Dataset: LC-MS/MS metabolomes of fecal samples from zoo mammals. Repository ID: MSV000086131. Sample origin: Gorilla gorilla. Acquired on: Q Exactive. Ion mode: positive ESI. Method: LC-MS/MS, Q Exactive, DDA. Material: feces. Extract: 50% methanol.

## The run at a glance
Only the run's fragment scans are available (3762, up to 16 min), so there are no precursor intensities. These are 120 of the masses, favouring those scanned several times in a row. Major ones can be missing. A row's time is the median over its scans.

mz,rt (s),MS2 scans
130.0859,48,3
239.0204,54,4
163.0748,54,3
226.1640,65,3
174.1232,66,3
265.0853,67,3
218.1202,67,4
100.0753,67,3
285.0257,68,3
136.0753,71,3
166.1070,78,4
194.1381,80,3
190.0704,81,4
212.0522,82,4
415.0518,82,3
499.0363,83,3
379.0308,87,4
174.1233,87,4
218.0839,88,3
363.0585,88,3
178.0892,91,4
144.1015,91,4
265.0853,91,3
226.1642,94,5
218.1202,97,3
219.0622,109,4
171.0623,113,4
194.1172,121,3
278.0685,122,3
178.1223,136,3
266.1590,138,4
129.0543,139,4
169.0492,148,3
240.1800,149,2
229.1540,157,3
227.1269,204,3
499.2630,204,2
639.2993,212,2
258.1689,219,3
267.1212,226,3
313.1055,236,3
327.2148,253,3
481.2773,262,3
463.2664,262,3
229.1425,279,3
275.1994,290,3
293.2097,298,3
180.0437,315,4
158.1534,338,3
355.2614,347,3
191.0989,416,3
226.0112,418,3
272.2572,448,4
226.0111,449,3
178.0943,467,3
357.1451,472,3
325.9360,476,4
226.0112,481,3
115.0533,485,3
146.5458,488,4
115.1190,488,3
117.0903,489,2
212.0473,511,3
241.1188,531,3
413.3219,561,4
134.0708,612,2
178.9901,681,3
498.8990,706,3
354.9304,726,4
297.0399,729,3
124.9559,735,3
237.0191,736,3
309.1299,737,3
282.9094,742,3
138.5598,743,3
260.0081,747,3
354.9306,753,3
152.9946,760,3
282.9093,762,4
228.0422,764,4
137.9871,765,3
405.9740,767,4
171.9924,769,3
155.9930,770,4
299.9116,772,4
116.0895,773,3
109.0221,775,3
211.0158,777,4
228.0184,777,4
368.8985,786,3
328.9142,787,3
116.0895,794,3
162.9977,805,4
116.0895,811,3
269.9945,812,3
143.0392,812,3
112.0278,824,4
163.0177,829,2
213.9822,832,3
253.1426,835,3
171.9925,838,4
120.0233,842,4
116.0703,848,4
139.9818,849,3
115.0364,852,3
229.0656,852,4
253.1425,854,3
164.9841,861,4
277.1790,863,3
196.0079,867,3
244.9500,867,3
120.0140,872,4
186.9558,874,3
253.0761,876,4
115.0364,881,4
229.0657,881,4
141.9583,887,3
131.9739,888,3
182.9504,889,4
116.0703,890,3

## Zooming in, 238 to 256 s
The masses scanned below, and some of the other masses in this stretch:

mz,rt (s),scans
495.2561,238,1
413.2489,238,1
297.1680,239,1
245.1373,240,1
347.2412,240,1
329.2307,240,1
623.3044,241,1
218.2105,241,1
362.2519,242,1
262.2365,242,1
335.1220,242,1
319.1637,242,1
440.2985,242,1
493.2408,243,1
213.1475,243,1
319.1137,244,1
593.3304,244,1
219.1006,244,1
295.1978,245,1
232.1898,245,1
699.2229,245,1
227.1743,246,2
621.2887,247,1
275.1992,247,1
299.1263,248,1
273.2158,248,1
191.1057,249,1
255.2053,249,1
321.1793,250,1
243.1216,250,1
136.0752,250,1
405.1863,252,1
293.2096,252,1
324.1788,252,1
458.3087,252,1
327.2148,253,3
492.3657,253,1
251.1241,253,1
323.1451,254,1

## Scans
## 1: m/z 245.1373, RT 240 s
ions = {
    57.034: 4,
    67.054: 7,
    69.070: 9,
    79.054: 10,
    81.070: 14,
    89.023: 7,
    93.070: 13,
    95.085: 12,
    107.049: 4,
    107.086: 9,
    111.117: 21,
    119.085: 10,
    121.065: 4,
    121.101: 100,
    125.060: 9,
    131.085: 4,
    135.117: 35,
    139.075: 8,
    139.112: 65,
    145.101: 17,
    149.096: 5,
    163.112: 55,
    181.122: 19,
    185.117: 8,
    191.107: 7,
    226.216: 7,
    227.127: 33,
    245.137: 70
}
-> Ion C12H21O5+, likely [M+H]+ of C12H20O5; structure open.
Structure candidates for C12H20O5 [M+H]+, most likely first:
- Pandangolide 1a, CC1CCCCCC(O)C(=O)C(O)CC(=O)O1: 0.09
- 6-[5-(carboxymethyl)oxolan-2-yl]hexanoic acid, O=C(O)CCCCCC1CCC(CC(=O)O)O1: 0.05
- O=C(O)CCCCCCCC1OC(=O)CC1O: 0.03
- none of these: 0.83
Fragment ions:
- 57.034 = C3H5O+
- 67.054 = C5H7+
- 69.070 = C5H9+
- 79.054 = C6H7+
- 81.070 = C6H9+
- 89.023 = C3H5O3+
- 93.070 = C7H9+
- 95.085 = C7H11+
- 107.049 = C7H7O+
- 107.086 = C8H11+
- 111.117 = C8H15+
- 119.085 = C9H11+
- 121.101 = C9H13+
- 125.060 = C7H9O2+
- 131.085 = C10H11+
- 135.117 = C10H15+
- 139.075 = C8H11O2+
- 139.112 = C9H15O+
- 145.101 = C11H13+
- 149.096 = C10H13O+
- 163.112 = C11H15O+
- 181.122 = C11H17O2+ (loss of CH2O2 + H2O)
- 185.117 = C10H17O3+ (loss of C2H4O2)
- 191.107 = C12H15O2+ (loss of 3 H2O)
- 227.127 = C12H19O4+ (loss of H2O)
- 245.137 = C12H21O5+ precursor

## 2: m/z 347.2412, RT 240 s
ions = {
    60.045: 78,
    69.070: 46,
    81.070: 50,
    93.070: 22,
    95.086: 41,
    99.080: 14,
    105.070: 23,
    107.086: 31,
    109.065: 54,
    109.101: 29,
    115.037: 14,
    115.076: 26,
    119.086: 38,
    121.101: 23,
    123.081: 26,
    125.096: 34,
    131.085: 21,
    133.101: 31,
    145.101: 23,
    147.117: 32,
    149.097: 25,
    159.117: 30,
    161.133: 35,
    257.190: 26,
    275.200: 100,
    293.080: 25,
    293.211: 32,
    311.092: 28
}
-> Tentatively the lipid FA 18:1;O4 (C18H34O6, [M+H]+).
Fragment ions:
- 69.070 = C5H9+
- 81.070 = C6H9+
- 93.070 = C7H9+
- 95.086 = C7H11+
- 99.080 = C6H11O+
- 105.070 = C8H9+
- 107.086 = C8H11+
- 109.065 = C7H9O+
- 109.101 = C8H13+
- 115.076 = C6H11O2+
- 119.086 = C9H11+
- 121.101 = C9H13+
- 123.081 = C8H11O+
- 125.096 = C8H13O+
- 131.085 = C10H11+
- 133.101 = C10H13+
- 145.101 = C11H13+
- 147.117 = C11H15+
- 149.097 = C10H13O+
- 159.117 = C12H15+
- 161.133 = C12H17+
- 257.190 = C18H25O+
- 275.200 = C18H27O2+
- 293.211 = C18H29O3+ (loss of 3 H2O)

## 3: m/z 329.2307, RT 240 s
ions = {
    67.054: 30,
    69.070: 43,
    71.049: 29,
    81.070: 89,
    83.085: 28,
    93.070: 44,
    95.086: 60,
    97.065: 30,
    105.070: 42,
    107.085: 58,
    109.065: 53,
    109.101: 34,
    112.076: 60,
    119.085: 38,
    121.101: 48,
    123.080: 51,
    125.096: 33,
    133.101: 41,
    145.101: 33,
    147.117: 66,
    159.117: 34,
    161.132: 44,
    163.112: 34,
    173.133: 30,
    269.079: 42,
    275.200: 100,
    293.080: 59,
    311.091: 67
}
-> Elutes with scan 2, and together they fit one molecule, C18H34O6, as [M+H]+ there and [M+H-H2O]+ here. So this ion is probably C18H33O5+.
Fragment ions:
- 67.054 = C5H7+
- 69.070 = C5H9+
- 71.049 = C4H7O+
- 81.070 = C6H9+
- 83.085 = C6H11+
- 93.070 = C7H9+
- 95.086 = C7H11+
- 97.065 = C6H9O+
- 105.070 = C8H9+
- 107.085 = C8H11+
- 109.065 = C7H9O+
- 109.101 = C8H13+
- 119.085 = C9H11+
- 121.101 = C9H13+
- 123.080 = C8H11O+
- 125.096 = C8H13O+
- 133.101 = C10H13+
- 145.101 = C11H13+
- 147.117 = C11H15+
- 159.117 = C12H15+
- 161.132 = C12H17+
- 163.112 = C11H15O+
- 173.133 = C13H17+
- 275.200 = C18H27O2+ (loss of 3 H2O)

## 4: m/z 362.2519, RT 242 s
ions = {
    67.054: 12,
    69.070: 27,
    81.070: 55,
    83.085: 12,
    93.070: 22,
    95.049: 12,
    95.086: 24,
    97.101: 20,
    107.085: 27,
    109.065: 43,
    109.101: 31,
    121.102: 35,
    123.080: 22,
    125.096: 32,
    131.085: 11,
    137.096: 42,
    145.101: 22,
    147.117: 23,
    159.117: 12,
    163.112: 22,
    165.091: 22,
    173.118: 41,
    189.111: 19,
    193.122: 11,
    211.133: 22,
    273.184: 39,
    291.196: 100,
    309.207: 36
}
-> Ion C18H36NO6+, likely [M+NH4]+ of C18H32O6; structure open.
Structure candidates for C18H32O6 [M+NH4]+, most likely first:
- delta14-10-PhytoF, CCC(O)C=CC1OC(C(O)CCCCCCCC(=O)O)CC1O: 0.13
- delta14-9-PhytoF, CCC(O)C=CC(O)C1CC(O)C(CCCCCCCC(=O)O)O1: 0.09
- delta10-13-PhytoF, CCC1OC(C(O)C=CC(O)CCCCCCCC(=O)O)CC1O: 0.04
- FA 18:2+4O, CCC(O)C1CC(O)C(C=CC(O)CCCCCCCC(=O)O)O1: 0.04
- none of these: 0.70
Fragment ions:
- 67.054 = C5H7+
- 69.070 = C5H9+
- 81.070 = C6H9+
- 83.085 = C6H11+
- 93.070 = C7H9+
- 95.049 = C6H7O+
- 95.086 = C7H11+
- 97.101 = C7H13+
- 107.085 = C8H11+
- 109.065 = C7H9O+
- 109.101 = C8H13+
- 121.102 = C9H13+
- 123.080 = C8H11O+
- 125.096 = C8H13O+
- 131.085 = C10H11+
- 137.096 = C9H13O+
- 145.101 = C11H13+
- 147.117 = C11H15+
- 159.117 = C12H15+
- 163.112 = C11H15O+
- 165.091 = C10H13O2+
- 173.118 = C9H17O3+
- 189.111 = C9H17O4+
- 193.122 = C12H17O2+
- 273.184 = C18H25O2+
- 291.196 = C18H27O3+
- 309.207 = C18H29O4+ (loss of 2 H2O + NH3)

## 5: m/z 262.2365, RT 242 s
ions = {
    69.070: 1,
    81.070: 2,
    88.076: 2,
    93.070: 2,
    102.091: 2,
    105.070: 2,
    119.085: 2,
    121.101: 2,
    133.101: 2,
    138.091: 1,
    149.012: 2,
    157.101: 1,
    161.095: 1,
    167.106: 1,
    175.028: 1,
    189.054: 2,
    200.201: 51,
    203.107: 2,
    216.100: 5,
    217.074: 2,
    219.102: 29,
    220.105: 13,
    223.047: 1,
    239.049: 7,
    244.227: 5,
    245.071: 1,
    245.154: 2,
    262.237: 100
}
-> Ion C14H32NO3+, likely [M+H]+ of C14H31NO3; structure open.
Structure candidates, most likely first:
- hydroxytetradecanoate, CCCCCCCCCCCC(O)CC(=O)O as [M+NH4]+: 0.07
- N,N-bis(2-hydroxyethyl)decan-1-amine oxide, CCCCCCCCCC[N+]([O-])(CCO)CCO as [M+H]+: 0.05
- 2-[bis(2-hydroxyethyl)amino]decan-1-ol, CCCCCCCCC(CO)N(CCO)CCO as [M+H]+: 0.04
- 2-[2-(2-hydroxyethoxy)ethyl-octylamino]ethanol, CCCCCCCCN(CCO)CCOCCO as [M+H]+: 0.04
- none of these: 0.80
Fragment ions:
- 88.076 = C4H10NO+
- 121.101 = C9H13+
- 200.201 = C12H26NO+ (loss of C2H6O2)
- 244.227 = C14H30NO2+ (loss of H2O)
- 262.237 = C14H32NO3+ precursor

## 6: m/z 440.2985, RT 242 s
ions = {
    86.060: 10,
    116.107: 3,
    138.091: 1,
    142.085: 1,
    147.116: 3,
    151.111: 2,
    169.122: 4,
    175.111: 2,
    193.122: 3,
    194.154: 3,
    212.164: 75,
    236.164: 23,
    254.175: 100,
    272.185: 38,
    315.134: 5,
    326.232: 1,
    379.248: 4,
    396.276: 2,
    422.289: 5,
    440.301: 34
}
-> The ion is C24H42NO6+.
Fragment ions:
- 86.060 = C4H8NO+
- 169.122 = C10H17O2+
- 212.164 = C12H22NO2+
- 236.164 = C14H22NO2+
- 254.175 = C14H24NO3+
- 272.185 = C14H26NO4+
- 422.289 = C24H40NO5+ (loss of H2O)
- 440.301 = C24H42NO6+ precursor

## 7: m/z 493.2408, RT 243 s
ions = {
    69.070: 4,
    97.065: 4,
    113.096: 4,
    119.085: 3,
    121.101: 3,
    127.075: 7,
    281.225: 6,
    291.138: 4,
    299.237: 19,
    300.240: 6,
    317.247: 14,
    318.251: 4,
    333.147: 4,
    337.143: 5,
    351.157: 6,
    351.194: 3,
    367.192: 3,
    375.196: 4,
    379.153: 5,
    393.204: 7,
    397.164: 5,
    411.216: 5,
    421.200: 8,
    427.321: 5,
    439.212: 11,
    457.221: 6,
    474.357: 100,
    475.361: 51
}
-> Precursor loses 3 H2O to 439.212. Fragments with one fitting formula: 127.075 C7H11O2+. Formula: undetermined. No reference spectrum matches.

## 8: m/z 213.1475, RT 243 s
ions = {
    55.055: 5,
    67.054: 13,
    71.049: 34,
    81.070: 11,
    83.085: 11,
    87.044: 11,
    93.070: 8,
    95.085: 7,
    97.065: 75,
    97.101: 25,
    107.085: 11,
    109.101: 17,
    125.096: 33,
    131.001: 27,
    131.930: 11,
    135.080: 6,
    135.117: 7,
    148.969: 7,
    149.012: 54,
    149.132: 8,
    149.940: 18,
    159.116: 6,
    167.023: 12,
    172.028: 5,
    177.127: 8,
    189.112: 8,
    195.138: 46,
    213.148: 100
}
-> The ion is C12H21O3+.
Fragment ions:
- 55.055 = C4H7+
- 67.054 = C5H7+
- 71.049 = C4H7O+
- 81.070 = C6H9+
- 83.085 = C6H11+
- 87.044 = C4H7O2+
- 93.070 = C7H9+
- 95.085 = C7H11+
- 97.065 = C6H9O+
- 97.101 = C7H13+
- 107.085 = C8H11+
- 109.101 = C8H13+
- 125.096 = C8H13O+ (loss of C4H8O2)
- 135.080 = C9H11O+
- 135.117 = C10H15+ (loss of C2H6O3)
- 149.132 = C11H17+ (loss of CH2O2 + H2O)
- 159.116 = C12H15+ (loss of 3 H2O)
- 177.127 = C12H17O+ (loss of 2 H2O)
- 195.138 = C12H19O2+ (loss of H2O)
- 213.148 = C12H21O3+ precursor

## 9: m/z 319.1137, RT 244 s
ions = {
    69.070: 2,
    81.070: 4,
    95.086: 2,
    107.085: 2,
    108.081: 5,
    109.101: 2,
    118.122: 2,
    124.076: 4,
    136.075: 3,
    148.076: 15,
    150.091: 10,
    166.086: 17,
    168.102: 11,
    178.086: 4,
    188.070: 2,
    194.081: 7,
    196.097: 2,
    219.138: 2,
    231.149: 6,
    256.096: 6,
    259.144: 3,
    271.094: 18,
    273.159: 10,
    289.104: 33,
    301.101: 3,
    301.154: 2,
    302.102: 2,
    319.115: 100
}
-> Best ion formula, uncertain: C15H20NaO6+. Another ion of the same compound would help confirm this.

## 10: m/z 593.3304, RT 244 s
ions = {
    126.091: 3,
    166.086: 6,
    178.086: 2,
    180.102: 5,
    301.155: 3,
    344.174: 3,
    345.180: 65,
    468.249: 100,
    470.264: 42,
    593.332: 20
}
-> [M+H]+ of C33H44N4O6; best candidate, uncertain: Urobilinogen, CCC1=C(C)C(Cc2[nH]c(Cc3[nH]c(CC4NC(=O)C(C)=C4CC)c(C)c3CCC(=O)O)c(CCC(=O)O)c2C)NC1=O. Class: Tetrapyrroles and derivatives.
Structure candidates for C33H44N4O6 [M+H]+, most likely first:
- Urobilinogen, CCC1=C(C)C(Cc2[nH]c(Cc3[nH]c(CC4NC(=O)C(C)=C4CC)c(C)c3CCC(=O)O)c(CCC(=O)O)c2C)NC1=O: 0.57
- CCC=C(C)C(Cc1[nH]c(C=C2N=C(CC3NC(=O)C(C)=C3CC)C(C)=C2CCC(=O)O)c(CCC(=O)O)c1C)NC=O: 0.04
- CCC1=C(C)C(Cc2[nH]c(Cc3[nH]c(CC4NC(=O)C(CC)=C4C)c(C)c3CCC(=O)O)c(CCC(=O)O)c2C)NC1=O: 0.04
- none of these: 0.35
Fragment ions:
- 166.086 = C9H12NO2+
- 180.102 = C10H14NO2+
- 345.180 = C19H25N2O4+
- 468.249 = C26H34N3O5+
- 470.264 = C26H36N3O5+
- 593.332 = C33H45N4O6+ precursor

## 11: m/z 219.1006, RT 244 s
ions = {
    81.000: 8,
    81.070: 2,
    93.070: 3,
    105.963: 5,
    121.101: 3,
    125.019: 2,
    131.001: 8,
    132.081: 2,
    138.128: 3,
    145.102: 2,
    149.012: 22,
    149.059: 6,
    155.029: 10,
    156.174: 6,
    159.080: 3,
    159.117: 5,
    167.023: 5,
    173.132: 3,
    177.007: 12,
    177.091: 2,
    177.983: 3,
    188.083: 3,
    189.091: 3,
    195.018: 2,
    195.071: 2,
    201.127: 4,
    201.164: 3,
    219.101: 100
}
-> The ion is C13H15O3+. A better scan would help confirm this.

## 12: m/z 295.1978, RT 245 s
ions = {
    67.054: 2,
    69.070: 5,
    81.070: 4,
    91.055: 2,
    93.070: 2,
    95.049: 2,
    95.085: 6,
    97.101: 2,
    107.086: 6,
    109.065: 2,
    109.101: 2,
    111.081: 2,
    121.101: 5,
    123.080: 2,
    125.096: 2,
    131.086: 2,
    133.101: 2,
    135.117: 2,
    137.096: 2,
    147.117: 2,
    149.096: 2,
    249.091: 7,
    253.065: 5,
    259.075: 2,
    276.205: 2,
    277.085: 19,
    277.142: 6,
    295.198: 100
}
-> Ion C14H28N2NaO3+, likely [M+Na]+ of C14H28N2O3; structure open. Class: Carboxylic acids and derivatives. Another ion of the same compound would help confirm this.
Fragment ions:
- 67.054 = C5H7+
- 69.070 = C5H9+
- 81.070 = C6H9+
- 91.055 = C7H7+
- 93.070 = C7H9+
- 95.049 = C6H7O+
- 95.085 = C7H11+
- 97.101 = C7H13+
- 107.086 = C8H11+
- 109.065 = C7H9O+
- 109.101 = C8H13+
- 111.081 = C7H11O+
- 121.101 = C9H13+
- 123.080 = C8H11O+
- 125.096 = C8H13O+
- 131.086 = C10H11+
- 133.101 = C10H13+
- 135.117 = C10H15+
- 137.096 = C9H13O+
- 147.117 = C11H15+
- 149.096 = C10H13O+
- 295.198 = C14H28N2NaO3+ precursor

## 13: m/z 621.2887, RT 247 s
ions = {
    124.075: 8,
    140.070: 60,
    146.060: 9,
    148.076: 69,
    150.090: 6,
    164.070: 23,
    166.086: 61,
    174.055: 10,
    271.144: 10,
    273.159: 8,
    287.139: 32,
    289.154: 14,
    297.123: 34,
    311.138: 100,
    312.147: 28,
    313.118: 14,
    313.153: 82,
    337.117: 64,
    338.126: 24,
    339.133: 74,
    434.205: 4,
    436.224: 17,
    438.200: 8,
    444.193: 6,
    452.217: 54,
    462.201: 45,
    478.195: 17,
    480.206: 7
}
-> Ion C33H41N4O8+, likely [M+H]+ of C33H40N4O8; structure open. Class: Tetrapyrroles and derivatives.
Fragment ions:
- 124.075 = C7H10NO+
- 140.070 = C7H10NO2+
- 146.060 = C9H8NO+
- 148.076 = C9H10NO+
- 164.070 = C9H10NO2+
- 166.086 = C9H12NO2+
- 174.055 = C10H8NO2+
- 271.144 = C16H19N2O2+
- 273.159 = C16H21N2O2+
- 287.139 = C16H19N2O3+
- 289.154 = C16H21N2O3+
- 297.123 = C17H17N2O3+
- 311.138 = C18H19N2O3+
- 312.147 = C18H20N2O3+•
- 313.118 = C17H17N2O4+
- 313.153 = C18H21N2O3+
- 337.117 = C19H17N2O4+
- 338.126 = C19H18N2O4+•
- 339.133 = C19H19N2O4+
- 436.224 = C25H30N3O4+
- 452.217 = C25H30N3O5+
- 462.201 = C26H28N3O5+

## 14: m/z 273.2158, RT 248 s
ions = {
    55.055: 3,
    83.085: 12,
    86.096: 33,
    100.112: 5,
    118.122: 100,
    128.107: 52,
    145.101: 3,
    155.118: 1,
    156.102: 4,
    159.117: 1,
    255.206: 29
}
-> Comes out with scan 12, and together they fit one molecule, C14H28N2O3, as [M+Na]+ there and [M+H]+ here. That would make the ion C14H29N2O3+.
Fragment ions:
- 83.085 = C6H11+
- 86.096 = C5H12N+
- 100.112 = C6H14N+
- 118.122 = C6H16NO+
- 128.107 = C7H14NO+
- 255.206 = C14H27N2O2+ (loss of H2O)

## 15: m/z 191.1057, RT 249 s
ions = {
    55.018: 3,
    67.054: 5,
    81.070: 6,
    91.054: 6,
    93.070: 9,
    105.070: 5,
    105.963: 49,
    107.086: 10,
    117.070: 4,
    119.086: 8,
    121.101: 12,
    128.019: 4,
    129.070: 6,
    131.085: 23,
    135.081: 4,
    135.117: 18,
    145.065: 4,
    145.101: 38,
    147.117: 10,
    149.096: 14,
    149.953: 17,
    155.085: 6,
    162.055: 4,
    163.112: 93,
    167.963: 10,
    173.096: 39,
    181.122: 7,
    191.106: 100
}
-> The ion is C12H15O2+.
Fragment ions:
- 67.054 = C5H7+
- 81.070 = C6H9+
- 91.054 = C7H7+
- 93.070 = C7H9+ (loss of C5H6O2)
- 105.070 = C8H9+ (loss of C4H6O2)
- 107.086 = C8H11+ (loss of C4H4O2)
- 117.070 = C9H9+ (loss of C3H6O2)
- 119.086 = C9H11+ (loss of C3H4O2)
- 121.101 = C9H13+ (loss of C3H2O2)
- 129.070 = C10H9+ (loss of C2H6O2)
- 131.085 = C10H11+ (loss of C2H4O2)
- 135.117 = C10H15+ (loss of C2O2)
- 145.065 = C10H9O+ (loss of C2H6O)
- 145.101 = C11H13+ (loss of CH2O2)
- 147.117 = C11H15+ (loss of CO2)
- 149.096 = C10H13O+ (loss of C2H2O)
- 155.085 = C12H11+ (loss of 2 H2O)
- 163.112 = C11H15O+ (loss of CO)
- 173.096 = C12H13O+ (loss of H2O)
- 191.106 = C12H15O2+ precursor

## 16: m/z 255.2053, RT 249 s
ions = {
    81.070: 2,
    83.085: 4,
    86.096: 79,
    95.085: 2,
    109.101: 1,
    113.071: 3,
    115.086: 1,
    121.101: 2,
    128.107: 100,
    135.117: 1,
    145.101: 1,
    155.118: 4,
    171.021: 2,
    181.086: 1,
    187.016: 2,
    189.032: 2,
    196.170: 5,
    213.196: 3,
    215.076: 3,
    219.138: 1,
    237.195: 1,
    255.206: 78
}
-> The ion is C14H27N2O2+. Another ion of the same compound would help confirm this.
Fragment ions:
- 86.096 = C5H12N+
- 128.107 = C7H14NO+
- 155.118 = C8H15N2O+
- 196.170 = C12H22NO+ (loss of C2H5NO)
- 255.206 = C14H27N2O2+ precursor

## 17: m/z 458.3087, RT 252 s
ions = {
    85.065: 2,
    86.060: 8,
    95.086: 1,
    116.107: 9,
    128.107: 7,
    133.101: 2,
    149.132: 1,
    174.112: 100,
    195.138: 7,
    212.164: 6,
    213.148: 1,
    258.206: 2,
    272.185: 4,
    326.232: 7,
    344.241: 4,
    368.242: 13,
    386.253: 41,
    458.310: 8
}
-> Tentative formulas, best first: C24H44NO7+ 0.78. Under C24H44NO7+: fragment formulas: 386.253 C20H36NO6+, 368.242 C20H34NO5+, 326.232 C18H32NO4+, 212.164 C12H22NO2+, 195.138 C12H19O2+, 174.112 C8H16NO3+. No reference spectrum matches.

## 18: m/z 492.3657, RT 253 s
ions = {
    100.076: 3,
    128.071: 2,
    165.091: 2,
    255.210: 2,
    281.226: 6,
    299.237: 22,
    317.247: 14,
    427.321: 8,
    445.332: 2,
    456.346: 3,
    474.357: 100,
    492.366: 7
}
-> The ion is C29H50NO5+.
Fragment ions:
- 299.237 = C21H31O+
- 317.247 = C21H33O2+
- 427.321 = C28H43O3+
- 474.357 = C29H48NO4+ (loss of H2O)
- 492.366 = C29H50NO5+ precursor

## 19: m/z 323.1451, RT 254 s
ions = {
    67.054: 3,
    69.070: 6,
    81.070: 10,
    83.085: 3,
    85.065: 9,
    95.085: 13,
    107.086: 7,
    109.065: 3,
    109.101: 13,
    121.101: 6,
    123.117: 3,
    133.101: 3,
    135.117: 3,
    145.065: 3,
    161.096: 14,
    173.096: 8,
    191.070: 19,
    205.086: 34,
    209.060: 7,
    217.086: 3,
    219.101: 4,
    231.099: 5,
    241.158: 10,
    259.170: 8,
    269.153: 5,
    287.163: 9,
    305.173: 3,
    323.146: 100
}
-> Best ion formula, uncertain: C15H24NaO6+.
Fragment ions:
- 67.054 = C5H7+
- 69.070 = C5H9+
- 81.070 = C6H9+
- 83.085 = C6H11+
- 85.065 = C5H9O+
- 95.085 = C7H11+
- 107.086 = C8H11+
- 109.065 = C7H9O+
- 109.101 = C8H13+
- 121.101 = C9H13+
- 123.117 = C9H15+
- 133.101 = C10H13+
- 135.117 = C10H15+
- 145.065 = C10H9O+
- 161.096 = C11H13O+
- 173.096 = C12H13O+
- 205.086 = C12H13O3+
- 217.086 = C13H13O3+
- 219.101 = C13H15O3+
- 231.099 = C12H16NaO3+ (loss of C3H8O3)
- 323.146 = C15H24NaO6+ precursor

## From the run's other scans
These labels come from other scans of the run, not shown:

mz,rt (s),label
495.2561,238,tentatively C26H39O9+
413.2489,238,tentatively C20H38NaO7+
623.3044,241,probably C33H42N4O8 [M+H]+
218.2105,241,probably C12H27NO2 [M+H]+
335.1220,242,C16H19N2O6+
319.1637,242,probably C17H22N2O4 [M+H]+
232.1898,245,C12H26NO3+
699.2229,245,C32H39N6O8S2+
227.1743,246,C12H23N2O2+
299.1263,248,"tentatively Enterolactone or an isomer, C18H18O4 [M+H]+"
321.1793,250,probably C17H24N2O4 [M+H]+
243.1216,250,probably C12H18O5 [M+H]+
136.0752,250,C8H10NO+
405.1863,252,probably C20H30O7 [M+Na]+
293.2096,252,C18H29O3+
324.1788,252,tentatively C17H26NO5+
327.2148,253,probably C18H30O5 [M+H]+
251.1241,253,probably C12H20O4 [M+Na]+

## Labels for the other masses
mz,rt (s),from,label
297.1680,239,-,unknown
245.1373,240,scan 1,probably C12H20O5 [M+H]+
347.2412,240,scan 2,"tentatively FA 18:1;O4, C18H34O6 [M+H]+"
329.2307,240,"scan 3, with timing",probably [M+H-H2O]+ of the molecule that gives 347.2412 (tentatively FA 18:1;O4)
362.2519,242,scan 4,probably C18H32O6 [M+NH4]+
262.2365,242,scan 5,probably C14H31NO3 [M+H]+
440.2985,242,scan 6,C24H42NO6+
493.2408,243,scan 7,unknown
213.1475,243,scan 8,C12H21O3+
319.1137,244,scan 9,tentatively C15H20NaO6+
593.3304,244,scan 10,"tentatively Urobilinogen, C33H44N4O6 [M+H]+"
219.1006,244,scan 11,probably C13H15O3+
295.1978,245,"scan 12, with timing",probably [M+Na]+ of the molecule that gives 273.2158 (C14H28N2O3)
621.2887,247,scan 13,probably C33H40N4O8 [M+H]+
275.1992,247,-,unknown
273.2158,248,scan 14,probably C14H28N2O3 [M+H]+
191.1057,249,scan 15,C12H15O2+
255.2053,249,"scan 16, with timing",probably [M+H-H2O]+ of the molecule that gives 273.2158 (C14H28N2O3)
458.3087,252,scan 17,unknown
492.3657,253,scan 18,C29H50NO5+
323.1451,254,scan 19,tentatively C15H24NaO6+

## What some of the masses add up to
- At 240 s, 2 masses probably come from one molecule, tentatively FA 18:1;O4 (C18H34O6): 347.2412 [M+H]+ and 329.2307 [M+H-H2O]+.
- At 248 s, 3 masses probably come from one molecule, C14H28N2O3: 273.2158 [M+H]+, 295.1978 [M+Na]+ and 255.2053 [M+H-H2O]+.